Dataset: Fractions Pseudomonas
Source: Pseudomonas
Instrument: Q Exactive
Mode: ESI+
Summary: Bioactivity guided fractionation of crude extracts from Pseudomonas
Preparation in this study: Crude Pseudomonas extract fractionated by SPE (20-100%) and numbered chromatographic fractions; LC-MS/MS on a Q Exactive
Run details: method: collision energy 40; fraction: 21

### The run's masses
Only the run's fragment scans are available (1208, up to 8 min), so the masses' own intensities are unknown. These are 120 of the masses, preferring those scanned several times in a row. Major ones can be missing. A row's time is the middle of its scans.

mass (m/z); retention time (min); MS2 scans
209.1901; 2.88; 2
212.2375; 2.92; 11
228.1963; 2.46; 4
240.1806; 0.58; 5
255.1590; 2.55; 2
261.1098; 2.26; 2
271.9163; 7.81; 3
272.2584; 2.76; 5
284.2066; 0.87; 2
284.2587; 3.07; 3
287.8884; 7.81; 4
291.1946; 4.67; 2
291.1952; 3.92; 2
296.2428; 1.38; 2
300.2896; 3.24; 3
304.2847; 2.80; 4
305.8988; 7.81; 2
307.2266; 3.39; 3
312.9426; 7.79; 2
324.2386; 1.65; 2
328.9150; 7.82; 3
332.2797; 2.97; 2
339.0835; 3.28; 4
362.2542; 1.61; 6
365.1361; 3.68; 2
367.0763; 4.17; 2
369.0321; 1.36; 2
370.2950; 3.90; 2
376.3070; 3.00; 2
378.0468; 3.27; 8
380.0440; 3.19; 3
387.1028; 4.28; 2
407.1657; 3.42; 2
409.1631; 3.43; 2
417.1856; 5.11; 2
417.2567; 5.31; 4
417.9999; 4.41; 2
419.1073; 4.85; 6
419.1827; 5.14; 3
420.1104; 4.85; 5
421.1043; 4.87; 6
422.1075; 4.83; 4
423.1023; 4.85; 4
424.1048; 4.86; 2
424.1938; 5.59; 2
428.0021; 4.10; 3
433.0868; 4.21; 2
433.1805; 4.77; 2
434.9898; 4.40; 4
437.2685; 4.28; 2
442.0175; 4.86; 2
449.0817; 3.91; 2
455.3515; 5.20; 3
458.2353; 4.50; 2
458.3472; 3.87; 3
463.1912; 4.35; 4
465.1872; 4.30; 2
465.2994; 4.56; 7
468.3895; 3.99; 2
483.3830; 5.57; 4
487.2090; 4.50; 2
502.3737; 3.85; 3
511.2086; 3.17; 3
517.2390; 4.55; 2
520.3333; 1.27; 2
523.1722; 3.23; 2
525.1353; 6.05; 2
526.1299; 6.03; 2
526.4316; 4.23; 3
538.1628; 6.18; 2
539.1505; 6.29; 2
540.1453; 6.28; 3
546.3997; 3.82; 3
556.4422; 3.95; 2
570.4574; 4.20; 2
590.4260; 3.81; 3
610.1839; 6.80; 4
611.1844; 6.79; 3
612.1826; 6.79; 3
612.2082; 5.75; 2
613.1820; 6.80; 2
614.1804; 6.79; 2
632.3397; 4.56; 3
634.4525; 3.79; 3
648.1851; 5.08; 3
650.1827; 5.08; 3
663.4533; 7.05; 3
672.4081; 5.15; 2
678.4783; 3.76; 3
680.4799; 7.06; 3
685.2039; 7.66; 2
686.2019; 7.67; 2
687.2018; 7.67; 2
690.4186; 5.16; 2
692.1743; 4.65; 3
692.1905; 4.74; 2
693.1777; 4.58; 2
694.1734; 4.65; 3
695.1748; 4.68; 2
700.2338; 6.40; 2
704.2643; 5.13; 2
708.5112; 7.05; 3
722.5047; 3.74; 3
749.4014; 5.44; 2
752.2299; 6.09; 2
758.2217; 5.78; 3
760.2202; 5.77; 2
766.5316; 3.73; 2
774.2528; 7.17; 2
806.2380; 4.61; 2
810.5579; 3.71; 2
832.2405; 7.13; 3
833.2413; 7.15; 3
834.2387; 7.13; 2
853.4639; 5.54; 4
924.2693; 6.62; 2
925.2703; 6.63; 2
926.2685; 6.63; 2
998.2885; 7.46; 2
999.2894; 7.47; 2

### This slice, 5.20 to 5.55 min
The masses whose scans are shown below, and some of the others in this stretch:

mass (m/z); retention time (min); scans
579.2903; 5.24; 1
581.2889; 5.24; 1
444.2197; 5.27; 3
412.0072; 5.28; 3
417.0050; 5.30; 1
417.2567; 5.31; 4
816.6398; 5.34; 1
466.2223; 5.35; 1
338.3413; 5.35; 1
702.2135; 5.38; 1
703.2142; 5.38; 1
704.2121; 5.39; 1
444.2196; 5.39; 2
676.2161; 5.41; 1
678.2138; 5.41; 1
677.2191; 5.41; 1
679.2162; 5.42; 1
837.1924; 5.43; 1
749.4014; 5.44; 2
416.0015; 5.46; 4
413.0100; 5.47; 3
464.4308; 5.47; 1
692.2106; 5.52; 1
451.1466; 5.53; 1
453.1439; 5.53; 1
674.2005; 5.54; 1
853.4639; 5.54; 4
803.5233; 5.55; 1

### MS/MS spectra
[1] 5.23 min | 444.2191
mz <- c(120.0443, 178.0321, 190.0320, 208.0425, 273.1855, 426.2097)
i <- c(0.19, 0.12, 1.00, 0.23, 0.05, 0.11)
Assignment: Likely formula C25H33NO4S ([M+H]+, ion C25H34NO4S+). Estimated probability 0.97.
Peaks:
120.0443 C7H6NO+
178.0321 C9H8NOS+
190.0320 C10H8NOS+
208.0425 C10H10NO2S+
273.1855 C18H25O2+
426.2097 C25H32NO3S+ loss of H2O

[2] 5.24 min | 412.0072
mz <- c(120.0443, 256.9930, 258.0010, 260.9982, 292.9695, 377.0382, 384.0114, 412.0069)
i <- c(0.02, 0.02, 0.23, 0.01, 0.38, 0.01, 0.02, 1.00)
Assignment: Likely formula C20H11Cl2N3OS ([M+H]+, ion C20H12Cl2N3OS+). Estimated probability 0.96.
Peaks:
120.0443 C7H6NO+
292.9695 C13H7Cl2N2S+
384.0114 C19H12Cl2N3S+ loss of CO
412.0069 C20H12Cl2N3OS+ (precursor)
Candidates for C20H11Cl2N3OS [M+H]+, with the chance of each:
Pyonitrin D, Oc1ccccc1-c1nc(-c2nc3c(Cl)cccc3c3c(Cl)c[nH]c23)cs1 49%
Oc1ccccc1-c1nc(-c2nc3c(Cl)cc(Cl)cc3c3cc[nH]c23)cs1 (in silico) 6%
other 45%

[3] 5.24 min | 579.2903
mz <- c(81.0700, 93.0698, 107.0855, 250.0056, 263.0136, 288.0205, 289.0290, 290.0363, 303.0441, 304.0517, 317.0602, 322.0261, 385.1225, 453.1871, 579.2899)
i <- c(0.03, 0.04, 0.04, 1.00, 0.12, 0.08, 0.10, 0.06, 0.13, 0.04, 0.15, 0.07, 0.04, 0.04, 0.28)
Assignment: Tentative formulas, best first: C29H43N2O10+ 0.15.

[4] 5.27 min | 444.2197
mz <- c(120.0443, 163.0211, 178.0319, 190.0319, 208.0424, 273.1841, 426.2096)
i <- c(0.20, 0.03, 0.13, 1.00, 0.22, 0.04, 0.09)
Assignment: Likely formula C25H33NO4S ([M+H]+, ion C25H34NO4S+). Estimated probability 0.97.
Peaks:
120.0443 C7H6NO+
178.0319 C9H8NOS+
190.0319 C10H8NOS+
208.0424 C10H10NO2S+
426.2096 C25H32NO3S+ loss of H2O

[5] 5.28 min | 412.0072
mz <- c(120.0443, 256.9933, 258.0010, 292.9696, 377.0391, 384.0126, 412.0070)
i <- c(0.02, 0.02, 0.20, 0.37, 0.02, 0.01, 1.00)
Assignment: Likely formula C20H11Cl2N3OS ([M+H]+, ion C20H12Cl2N3OS+). Estimated probability 0.96.
Peaks:
120.0443 C7H6NO+
256.9933 C13H6ClN2S+
292.9696 C13H7Cl2N2S+
412.0070 C20H12Cl2N3OS+ (precursor)
Candidates for C20H11Cl2N3OS [M+H]+, with the chance of each:
Pyonitrin D, Oc1ccccc1-c1nc(-c2nc3c(Cl)cccc3c3c(Cl)c[nH]c23)cs1 49%
Oc1ccccc1-c1nc(-c2nc3c(Cl)cc(Cl)cc3c3cc[nH]c23)cs1 (in silico) 6%
other 45%

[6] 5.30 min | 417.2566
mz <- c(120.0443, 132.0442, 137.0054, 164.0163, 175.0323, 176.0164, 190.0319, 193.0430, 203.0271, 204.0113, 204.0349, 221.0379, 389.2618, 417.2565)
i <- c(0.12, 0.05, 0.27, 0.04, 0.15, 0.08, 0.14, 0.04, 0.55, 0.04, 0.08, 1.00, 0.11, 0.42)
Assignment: Likely formula C24H36N2O2S ([M+H]+, ion C24H37N2O2S+). Estimated probability 0.87.
Peaks:
120.0443 C7H6NO+
132.0442 C8H6NO+
137.0054 C7H5OS+
175.0323 C9H7N2S+
176.0164 C9H6NOS+
190.0319 C10H8NOS+
193.0430 C9H9N2OS+
203.0271 C10H7N2OS+
204.0113 C10H6NO2S+
389.2618 C23H37N2OS+ loss of CO
417.2565 C24H37N2O2S+ (precursor)

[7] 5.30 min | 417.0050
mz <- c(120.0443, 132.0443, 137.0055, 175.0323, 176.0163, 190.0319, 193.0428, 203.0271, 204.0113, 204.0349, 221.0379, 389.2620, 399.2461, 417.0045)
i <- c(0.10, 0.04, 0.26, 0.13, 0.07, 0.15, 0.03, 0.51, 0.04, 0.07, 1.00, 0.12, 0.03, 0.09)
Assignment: Tentative formulas, best first: C14H13N2O9S2+ 0.51. The first would be C14H12N2O9S2 as [M+H]+. Assuming C14H13N2O9S2+: fragment formulas: 221.0379 C10H9N2O2S+, 203.0271 C10H7N2OS+, 190.0319 C10H8NOS+, 176.0163 C9H6NOS+, 175.0323 C9H7N2S+, 137.0055 C7H5OS+, 120.0443 C7H6NO+.

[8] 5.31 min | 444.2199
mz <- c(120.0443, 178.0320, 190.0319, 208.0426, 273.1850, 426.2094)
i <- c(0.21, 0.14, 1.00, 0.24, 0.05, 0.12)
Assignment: Likely formula C25H33NO4S ([M+H]+, ion C25H34NO4S+). Estimated probability 0.97.
Peaks:
120.0443 C7H6NO+
178.0320 C9H8NOS+
190.0319 C10H8NOS+
208.0426 C10H10NO2S+
273.1850 C18H25O2+
426.2094 C25H32NO3S+ loss of H2O

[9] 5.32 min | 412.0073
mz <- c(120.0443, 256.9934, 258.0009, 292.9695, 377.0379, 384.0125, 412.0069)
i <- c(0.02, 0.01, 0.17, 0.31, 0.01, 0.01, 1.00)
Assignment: Likely formula C20H11Cl2N3OS ([M+H]+, ion C20H12Cl2N3OS+). Estimated probability 0.96. Class: Quinolines and derivatives.
Peaks:
120.0443 C7H6NO+
256.9934 C13H6ClN2S+
292.9695 C13H7Cl2N2S+
412.0069 C20H12Cl2N3OS+ (precursor)
Candidates for C20H11Cl2N3OS [M+H]+, with the chance of each:
Pyonitrin D, Oc1ccccc1-c1nc(-c2nc3c(Cl)cccc3c3c(Cl)c[nH]c23)cs1 49%
Oc1ccccc1-c1nc(-c2nc3c(Cl)cc(Cl)cc3c3cc[nH]c23)cs1 (in silico) 6%
other 45%

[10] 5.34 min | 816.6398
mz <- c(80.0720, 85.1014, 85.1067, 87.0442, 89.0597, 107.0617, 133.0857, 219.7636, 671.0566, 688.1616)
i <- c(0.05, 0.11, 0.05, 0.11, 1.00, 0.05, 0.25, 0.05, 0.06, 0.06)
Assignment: Likely formula C42H86O13 ([M+NH4]+, ion C42H90NO13+). Estimated probability 0.91. Class: Organooxygen compounds.
Peaks:
85.1014 C6H13+
87.0442 C4H7O2+
89.0597 C4H9O2+
133.0857 C6H13O3+

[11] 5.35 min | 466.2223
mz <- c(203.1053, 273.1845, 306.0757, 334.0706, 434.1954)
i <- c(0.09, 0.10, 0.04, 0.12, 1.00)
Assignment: Best ion formula, uncertain: C27H32NO6+. Estimated probability 0.68.
Peaks:
273.1845 C18H25O2+
306.0757 C18H12NO4+
434.1954 C26H28NO5+ loss of CH4O

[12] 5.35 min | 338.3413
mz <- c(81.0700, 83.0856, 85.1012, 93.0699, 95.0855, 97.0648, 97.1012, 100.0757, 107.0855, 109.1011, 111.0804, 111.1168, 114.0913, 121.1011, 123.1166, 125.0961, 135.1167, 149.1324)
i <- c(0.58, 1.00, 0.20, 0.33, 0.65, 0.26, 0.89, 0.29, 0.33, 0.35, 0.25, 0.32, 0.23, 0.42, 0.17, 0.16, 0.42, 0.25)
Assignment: Likely formula C22H43NO ([M+H]+, ion C22H44NO+). Estimated probability 0.97. Class: Fatty Acyls.
Peaks:
81.0700 C6H9+
83.0856 C6H11+
85.1012 C6H13+
93.0699 C7H9+
95.0855 C7H11+
97.0648 C6H9O+
97.1012 C7H13+
100.0757 C5H10NO+
107.0855 C8H11+
109.1011 C8H13+
111.0804 C7H11O+
111.1168 C8H15+
114.0913 C6H12NO+
121.1011 C9H13+
123.1166 C9H15+
125.0961 C8H13O+
135.1167 C10H15+
149.1324 C11H17+

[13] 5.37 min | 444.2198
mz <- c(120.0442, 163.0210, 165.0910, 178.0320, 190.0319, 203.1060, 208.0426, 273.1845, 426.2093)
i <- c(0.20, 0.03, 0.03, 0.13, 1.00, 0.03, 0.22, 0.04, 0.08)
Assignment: Likely formula C25H33NO4S ([M+H]+, ion C25H34NO4S+). Estimated probability 0.97.
Peaks:
120.0442 C7H6NO+
178.0320 C9H8NOS+
190.0319 C10H8NOS+
208.0426 C10H10NO2S+
273.1845 C18H25O2+
426.2093 C25H32NO3S+ loss of H2O

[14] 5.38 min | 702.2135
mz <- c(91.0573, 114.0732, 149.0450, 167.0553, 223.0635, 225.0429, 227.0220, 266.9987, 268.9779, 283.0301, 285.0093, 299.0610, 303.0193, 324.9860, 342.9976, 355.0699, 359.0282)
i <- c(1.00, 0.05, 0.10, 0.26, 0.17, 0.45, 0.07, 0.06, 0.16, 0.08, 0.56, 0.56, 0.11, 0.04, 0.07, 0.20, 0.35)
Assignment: Reads as siloxane background ion. Estimated probability 0.95.

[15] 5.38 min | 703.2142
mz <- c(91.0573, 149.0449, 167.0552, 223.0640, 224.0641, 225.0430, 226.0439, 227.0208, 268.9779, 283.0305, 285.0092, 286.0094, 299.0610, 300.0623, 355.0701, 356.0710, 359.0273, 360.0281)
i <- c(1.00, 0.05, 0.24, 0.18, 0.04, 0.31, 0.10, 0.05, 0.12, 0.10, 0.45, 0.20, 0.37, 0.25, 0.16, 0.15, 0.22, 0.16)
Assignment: Reads as siloxane background ion. Estimated probability 0.95.

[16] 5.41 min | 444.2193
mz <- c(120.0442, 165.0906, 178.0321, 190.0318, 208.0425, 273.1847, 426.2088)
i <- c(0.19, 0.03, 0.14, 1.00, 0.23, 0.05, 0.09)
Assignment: Likely formula C25H33NO4S ([M+H]+, ion C25H34NO4S+). Estimated probability 0.96.
Peaks:
120.0442 C7H6NO+
178.0321 C9H8NOS+
190.0318 C10H8NOS+
208.0425 C10H10NO2S+
273.1847 C18H25O2+
426.2088 C25H32NO3S+ loss of H2O

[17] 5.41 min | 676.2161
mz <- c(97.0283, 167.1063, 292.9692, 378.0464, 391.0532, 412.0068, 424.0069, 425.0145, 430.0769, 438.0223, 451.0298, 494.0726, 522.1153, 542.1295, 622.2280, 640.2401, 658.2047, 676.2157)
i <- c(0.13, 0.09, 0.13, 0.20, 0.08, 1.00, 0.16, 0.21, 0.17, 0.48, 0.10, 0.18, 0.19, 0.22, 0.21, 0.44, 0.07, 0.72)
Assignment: Precursor loses HCl to 640.2401. Small ions: 97.0283 C5H5O2+.

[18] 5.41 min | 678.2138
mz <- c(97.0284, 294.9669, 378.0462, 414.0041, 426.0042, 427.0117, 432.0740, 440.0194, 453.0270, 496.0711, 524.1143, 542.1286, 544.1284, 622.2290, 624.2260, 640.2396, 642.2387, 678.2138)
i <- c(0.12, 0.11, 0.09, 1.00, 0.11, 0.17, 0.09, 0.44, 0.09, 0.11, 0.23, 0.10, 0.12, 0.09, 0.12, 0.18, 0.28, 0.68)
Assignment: Best formula C29H31ClF3N9O5 as [M+H]+; not identified further.
Peaks:
440.0194 C19H8ClFN5O5+
453.0270 C15H8ClF2N8O5+
496.0711 C17H13ClF2N9O5+
622.2290 C27H32ClF3N9O3+ loss of C2O2
642.2387 C29H31F3N9O5+ loss of HCl
678.2138 C29H32ClF3N9O5+ (precursor)

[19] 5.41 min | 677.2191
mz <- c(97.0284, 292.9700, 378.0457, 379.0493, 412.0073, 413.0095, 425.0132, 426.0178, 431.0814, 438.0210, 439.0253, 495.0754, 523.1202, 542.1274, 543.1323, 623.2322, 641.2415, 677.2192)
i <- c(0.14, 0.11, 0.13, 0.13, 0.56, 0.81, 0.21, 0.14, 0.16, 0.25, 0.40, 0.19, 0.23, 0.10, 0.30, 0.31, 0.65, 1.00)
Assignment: Precursor loses HCl to 641.2415. Small ions: 97.0284 C5H5O2+.

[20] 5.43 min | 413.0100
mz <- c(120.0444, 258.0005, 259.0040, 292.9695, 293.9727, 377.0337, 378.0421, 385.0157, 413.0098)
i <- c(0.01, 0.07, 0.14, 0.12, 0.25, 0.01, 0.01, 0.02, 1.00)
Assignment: Composition C20H12Cl2N3OS+; not identified further. The selected precursor is its M+1 isotope peak.

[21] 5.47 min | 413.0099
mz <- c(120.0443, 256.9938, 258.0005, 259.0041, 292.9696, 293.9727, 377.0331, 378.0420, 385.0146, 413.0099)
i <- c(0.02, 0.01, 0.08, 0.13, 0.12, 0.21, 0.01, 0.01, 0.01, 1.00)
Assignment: Composition C20H12Cl2N3OS+; not identified further. The selected precursor is its M+1 isotope peak.

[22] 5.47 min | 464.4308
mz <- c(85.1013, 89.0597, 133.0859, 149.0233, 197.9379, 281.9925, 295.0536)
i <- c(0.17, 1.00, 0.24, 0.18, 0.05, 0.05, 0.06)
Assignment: Best ion formula, uncertain: C26H58NO5+. Estimated probability 0.63.
Peaks:
85.1013 C6H13+
Candidates for C26H54O5 [M+NH4]+, with the chance of each:
2-[2-[2-(2-octadecoxyethoxy)ethoxy]ethoxy]ethanol, CCCCCCCCCCCCCCCCCCOCCOCCOCCOCCO 20%
other 80%

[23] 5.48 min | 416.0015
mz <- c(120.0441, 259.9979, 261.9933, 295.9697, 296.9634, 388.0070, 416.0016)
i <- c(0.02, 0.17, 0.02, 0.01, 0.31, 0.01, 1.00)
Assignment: Tentative formulas, best first: C19H12Cl2N3O2S+ 0.09.

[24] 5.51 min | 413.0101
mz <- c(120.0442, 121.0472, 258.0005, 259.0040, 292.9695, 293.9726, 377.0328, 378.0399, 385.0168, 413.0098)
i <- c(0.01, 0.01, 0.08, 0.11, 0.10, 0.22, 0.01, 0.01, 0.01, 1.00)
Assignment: Composition C20H12Cl2N3OS+; not identified further. The selected precursor is its M+1 isotope peak.

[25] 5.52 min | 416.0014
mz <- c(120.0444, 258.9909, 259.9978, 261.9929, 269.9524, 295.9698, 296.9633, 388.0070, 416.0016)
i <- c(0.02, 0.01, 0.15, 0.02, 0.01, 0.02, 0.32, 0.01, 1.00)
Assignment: Tentative formulas, best first: C19H12Cl2N3O2S+ 0.09.

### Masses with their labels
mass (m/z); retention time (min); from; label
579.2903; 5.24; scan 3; no label
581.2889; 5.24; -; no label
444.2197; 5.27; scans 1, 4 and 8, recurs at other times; probably C25H33NO4S [M+H]+ (perhaps background, or a peak's tail)
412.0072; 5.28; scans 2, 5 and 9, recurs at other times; probably C20H11Cl2N3OS [M+H]+ (perhaps background, or a peak's tail)
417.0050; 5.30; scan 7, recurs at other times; no label (perhaps background, or a peak's tail)
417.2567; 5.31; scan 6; probably C24H36N2O2S [M+H]+
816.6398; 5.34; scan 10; probably C42H86O13 [M+NH4]+
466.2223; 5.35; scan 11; tentatively C27H32NO6+
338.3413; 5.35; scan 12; probably C22H43NO [M+H]+
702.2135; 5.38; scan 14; probably a siloxane background ion
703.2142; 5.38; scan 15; probably a siloxane background ion
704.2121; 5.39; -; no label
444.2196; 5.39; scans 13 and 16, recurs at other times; probably C25H33NO4S [M+H]+ (perhaps background, or a peak's tail)
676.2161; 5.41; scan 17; no label
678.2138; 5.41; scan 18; probably C29H31ClF3N9O5 [M+H]+
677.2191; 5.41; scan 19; no label
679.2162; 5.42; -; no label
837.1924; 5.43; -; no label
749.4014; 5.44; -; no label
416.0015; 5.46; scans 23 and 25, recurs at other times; no label (perhaps background, or a peak's tail)
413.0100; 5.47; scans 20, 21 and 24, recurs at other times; perhaps an isotope peak of C20H12Cl2N3OS+ (perhaps background, or a peak's tail)
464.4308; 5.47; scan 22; tentatively C26H58NO5+
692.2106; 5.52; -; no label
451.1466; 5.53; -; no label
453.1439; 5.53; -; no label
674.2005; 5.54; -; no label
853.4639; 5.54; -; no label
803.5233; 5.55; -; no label